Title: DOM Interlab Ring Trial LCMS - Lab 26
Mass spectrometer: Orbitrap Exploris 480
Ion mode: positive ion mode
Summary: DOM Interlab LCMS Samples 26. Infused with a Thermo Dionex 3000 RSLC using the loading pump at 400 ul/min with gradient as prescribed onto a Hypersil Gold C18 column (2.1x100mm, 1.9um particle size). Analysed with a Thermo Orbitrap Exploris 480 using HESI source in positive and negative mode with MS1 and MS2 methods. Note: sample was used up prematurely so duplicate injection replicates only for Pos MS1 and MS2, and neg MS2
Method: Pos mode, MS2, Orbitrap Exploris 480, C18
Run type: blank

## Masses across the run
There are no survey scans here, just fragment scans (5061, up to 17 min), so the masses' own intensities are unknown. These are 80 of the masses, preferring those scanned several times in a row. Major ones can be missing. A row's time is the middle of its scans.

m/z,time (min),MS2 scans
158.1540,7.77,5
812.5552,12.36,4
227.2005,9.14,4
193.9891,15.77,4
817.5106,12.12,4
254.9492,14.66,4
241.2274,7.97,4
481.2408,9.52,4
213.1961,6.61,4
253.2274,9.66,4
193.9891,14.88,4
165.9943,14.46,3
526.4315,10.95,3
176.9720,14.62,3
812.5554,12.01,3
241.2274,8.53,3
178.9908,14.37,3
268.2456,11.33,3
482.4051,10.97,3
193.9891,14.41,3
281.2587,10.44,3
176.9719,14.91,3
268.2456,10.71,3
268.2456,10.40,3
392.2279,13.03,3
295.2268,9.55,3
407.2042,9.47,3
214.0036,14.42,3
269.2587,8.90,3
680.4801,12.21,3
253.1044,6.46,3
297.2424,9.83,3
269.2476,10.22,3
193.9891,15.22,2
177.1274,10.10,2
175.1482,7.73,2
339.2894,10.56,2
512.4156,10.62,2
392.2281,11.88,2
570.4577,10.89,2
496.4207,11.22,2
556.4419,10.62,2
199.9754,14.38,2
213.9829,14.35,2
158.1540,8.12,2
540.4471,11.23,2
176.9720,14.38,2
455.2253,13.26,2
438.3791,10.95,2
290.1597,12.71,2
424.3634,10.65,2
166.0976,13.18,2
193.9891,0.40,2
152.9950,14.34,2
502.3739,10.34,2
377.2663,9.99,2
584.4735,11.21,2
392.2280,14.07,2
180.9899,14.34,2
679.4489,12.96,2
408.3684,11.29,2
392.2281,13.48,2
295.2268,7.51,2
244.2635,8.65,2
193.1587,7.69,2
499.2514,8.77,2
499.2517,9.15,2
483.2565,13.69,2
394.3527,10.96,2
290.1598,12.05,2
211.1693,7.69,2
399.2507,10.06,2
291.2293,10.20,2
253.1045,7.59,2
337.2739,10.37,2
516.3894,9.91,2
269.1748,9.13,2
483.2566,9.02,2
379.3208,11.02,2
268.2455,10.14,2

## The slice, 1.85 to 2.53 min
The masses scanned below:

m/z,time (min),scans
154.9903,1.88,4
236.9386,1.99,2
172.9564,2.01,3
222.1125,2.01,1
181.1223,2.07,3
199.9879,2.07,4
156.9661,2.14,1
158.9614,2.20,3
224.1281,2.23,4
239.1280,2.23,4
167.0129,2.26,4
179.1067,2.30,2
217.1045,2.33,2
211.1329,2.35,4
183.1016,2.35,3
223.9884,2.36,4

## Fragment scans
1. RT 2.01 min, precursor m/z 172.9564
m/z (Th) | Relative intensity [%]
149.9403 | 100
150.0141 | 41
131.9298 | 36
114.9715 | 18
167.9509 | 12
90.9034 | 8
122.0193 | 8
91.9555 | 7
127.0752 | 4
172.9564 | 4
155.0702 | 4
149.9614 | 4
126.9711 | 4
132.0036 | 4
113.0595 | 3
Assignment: Reads as inorganic or metal-containing ion. Confidence 0.80.

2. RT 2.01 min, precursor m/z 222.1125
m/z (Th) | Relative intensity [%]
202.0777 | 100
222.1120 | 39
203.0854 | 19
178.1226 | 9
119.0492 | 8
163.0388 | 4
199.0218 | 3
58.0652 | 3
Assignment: Ion formula probably C12H16NO3+. The call may need more than this one scan. Much of the strong signal is not assigned to this ion.

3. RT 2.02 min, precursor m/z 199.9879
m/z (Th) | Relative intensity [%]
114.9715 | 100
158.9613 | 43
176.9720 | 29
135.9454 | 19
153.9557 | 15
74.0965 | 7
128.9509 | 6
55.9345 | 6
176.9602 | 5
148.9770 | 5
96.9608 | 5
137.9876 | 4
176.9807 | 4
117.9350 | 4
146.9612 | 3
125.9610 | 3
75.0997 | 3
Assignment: Reads as inorganic or metal-containing ion. Confidence 0.80.

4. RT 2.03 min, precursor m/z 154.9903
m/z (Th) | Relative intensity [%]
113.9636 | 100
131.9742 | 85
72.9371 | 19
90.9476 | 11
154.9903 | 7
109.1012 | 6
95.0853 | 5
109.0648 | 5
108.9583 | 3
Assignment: Reads as inorganic or metal-containing ion. Confidence 0.80.

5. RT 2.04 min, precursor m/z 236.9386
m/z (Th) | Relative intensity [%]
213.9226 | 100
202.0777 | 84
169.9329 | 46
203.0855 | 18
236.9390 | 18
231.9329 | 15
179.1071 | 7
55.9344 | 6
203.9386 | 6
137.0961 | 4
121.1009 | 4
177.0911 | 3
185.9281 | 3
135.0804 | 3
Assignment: Reads as inorganic or metal-containing ion. Confidence 0.80.

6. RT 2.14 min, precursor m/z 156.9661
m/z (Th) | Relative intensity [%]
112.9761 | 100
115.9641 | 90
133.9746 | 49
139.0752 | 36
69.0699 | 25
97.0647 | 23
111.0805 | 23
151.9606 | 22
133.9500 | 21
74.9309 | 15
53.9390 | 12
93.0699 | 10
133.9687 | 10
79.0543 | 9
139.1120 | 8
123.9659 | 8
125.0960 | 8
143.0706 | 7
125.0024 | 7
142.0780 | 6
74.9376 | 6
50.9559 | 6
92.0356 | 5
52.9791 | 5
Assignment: Reads as inorganic or metal-containing ion. Confidence 0.80.

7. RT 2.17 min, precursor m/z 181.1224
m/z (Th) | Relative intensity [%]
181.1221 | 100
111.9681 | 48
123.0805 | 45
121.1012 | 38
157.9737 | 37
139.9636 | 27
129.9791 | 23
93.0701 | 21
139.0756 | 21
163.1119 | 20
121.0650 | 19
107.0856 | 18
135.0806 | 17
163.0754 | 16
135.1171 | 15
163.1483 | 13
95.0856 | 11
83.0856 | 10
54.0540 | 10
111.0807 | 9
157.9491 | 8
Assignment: C11H17O2+; most likely C11H16O2 as [M+H]+. No structure assigned. Confidence 0.74.
Peaks: 83.0856 C6H11+ | 93.0701 C7H9+ | 95.0856 C7H11+ | 107.0856 C8H11+ | 111.0807 C7H11O+ | 121.0650 C8H9O+ | 121.1012 C9H13+ | 135.0806 C9H11O+ | 135.1171 C10H15+ | 139.0756 C8H11O2+ | 163.1119 C11H15O+ | 181.1221 precursor
Chance of each structure for C11H16O2 [M+H]+: Dihydroactinidiolide, CC1(C)CCCC2(C)OC(=O)C=C12 0.19 | none of these 0.81

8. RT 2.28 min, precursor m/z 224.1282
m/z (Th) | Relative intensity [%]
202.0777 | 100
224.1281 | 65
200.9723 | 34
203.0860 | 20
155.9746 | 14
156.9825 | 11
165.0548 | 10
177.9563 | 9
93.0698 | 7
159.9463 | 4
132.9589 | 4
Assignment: Ion formula probably C12H18NO3+. The call may need more than this one scan. Much of the strong signal is not assigned to this ion.

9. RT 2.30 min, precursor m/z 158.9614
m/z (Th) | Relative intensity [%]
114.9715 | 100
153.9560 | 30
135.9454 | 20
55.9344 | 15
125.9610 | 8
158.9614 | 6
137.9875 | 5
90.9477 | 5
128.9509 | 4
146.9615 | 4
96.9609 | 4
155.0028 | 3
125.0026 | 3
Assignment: Reads as salt cluster ion. Confidence 0.80.

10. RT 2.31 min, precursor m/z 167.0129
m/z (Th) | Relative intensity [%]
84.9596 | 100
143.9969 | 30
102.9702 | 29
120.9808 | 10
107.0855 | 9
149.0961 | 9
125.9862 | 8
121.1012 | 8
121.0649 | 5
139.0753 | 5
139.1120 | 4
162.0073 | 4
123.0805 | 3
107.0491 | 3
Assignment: Reads as inorganic or metal-containing ion. Confidence 0.80.

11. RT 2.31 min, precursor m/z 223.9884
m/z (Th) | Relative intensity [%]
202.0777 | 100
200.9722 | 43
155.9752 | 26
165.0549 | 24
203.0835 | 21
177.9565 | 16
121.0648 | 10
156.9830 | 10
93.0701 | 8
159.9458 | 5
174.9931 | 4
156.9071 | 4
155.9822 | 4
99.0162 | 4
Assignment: Reads as metal adduct ion. Confidence 0.80.

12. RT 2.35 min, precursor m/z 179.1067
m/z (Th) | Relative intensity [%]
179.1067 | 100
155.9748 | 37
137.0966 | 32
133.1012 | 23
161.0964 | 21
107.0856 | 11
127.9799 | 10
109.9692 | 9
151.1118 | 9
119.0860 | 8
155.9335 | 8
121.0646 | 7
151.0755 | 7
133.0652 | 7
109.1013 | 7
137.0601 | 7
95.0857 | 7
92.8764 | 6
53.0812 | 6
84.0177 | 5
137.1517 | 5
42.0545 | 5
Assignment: Composition C11H15O2+; not identified further. Confidence 1.00.
Peaks: 95.0857 C7H11+ | 107.0856 C8H11+ | 109.1013 C8H13+ | 119.0860 C9H11+ | 121.0646 C8H9O+ | 133.0652 C9H9O+ | 133.1012 C10H13+ | 137.0601 C8H9O2+ | 137.0966 C9H13O+ | 151.0755 C9H11O2+ | 151.1118 C10H15O+ | 161.0964 C11H13O+ | 179.1067 precursor

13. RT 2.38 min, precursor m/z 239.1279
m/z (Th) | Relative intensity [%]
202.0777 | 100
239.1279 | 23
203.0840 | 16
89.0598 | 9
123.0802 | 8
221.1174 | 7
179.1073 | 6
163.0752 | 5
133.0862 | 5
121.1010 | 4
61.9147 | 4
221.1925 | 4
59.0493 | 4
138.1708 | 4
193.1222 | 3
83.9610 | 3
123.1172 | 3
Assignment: Ion formula probably C13H19O4+. The call may need more than this one scan. Much of the strong signal is not assigned to this ion.

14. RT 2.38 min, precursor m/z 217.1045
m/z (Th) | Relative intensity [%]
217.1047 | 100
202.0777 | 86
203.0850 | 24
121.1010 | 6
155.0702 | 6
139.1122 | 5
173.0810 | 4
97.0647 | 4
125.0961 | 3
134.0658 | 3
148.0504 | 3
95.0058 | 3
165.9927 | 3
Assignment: Fragments with one fitting formula: 173.0810 C8H13O4+.

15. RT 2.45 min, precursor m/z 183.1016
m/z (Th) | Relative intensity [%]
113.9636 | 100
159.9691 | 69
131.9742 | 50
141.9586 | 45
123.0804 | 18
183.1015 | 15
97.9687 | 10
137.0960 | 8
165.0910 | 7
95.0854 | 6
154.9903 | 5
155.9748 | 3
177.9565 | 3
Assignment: Reads as inorganic or metal-containing ion. A better scan would help confirm this. Confidence 0.78.

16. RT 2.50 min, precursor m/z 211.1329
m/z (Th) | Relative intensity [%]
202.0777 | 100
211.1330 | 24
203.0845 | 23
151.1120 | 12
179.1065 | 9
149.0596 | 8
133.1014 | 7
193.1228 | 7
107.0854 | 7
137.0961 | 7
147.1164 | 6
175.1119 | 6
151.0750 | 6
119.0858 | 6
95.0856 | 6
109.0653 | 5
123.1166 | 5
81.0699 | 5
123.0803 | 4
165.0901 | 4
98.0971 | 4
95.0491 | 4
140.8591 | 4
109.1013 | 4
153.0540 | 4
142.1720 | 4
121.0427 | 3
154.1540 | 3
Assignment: C12H19O3+; most likely C12H18O3 as [M+H]+. No structure assigned. Much of the strong signal is not assigned to this ion.

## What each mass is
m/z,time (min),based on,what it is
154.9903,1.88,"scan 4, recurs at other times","probably an inorganic or metal-containing ion (perhaps background, or a peak's tail)"
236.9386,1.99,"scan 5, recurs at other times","probably an inorganic or metal-containing ion (perhaps background, or a peak's tail)"
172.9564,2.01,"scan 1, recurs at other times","probably an inorganic or metal-containing ion (perhaps background, or a peak's tail)"
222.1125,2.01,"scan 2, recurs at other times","tentatively C12H16NO3+ (the spectrum may be mixed) (perhaps background, or a peak's tail)"
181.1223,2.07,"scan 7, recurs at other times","probably C11H16O2 [M+H]+ (perhaps background, or a peak's tail)"
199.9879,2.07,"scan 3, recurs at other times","probably an inorganic or metal-containing ion (perhaps background, or a peak's tail)"
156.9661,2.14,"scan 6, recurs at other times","probably an inorganic or metal-containing ion (perhaps background, or a peak's tail)"
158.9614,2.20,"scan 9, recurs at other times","probably a salt cluster ion (perhaps background, or a peak's tail)"
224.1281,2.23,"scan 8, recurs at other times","tentatively C12H18NO3+ (the spectrum may be mixed) (perhaps background, or a peak's tail)"
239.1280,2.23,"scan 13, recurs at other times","tentatively C13H19O4+ (the spectrum may be mixed) (perhaps background, or a peak's tail)"
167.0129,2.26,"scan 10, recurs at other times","probably an inorganic or metal-containing ion (perhaps background, or a peak's tail)"
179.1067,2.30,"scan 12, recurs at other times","C11H15O2+ (perhaps background, or a peak's tail)"
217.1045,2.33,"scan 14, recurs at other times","unassigned (perhaps background, or a peak's tail)"
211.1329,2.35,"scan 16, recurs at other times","probably C12H18O3 [M+H]+ (the spectrum may be mixed) (perhaps background, or a peak's tail)"
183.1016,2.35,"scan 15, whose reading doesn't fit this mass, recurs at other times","unassigned (perhaps background, or a peak's tail)"
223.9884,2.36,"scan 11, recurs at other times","probably a metal adduct ion (perhaps background, or a peak's tail)"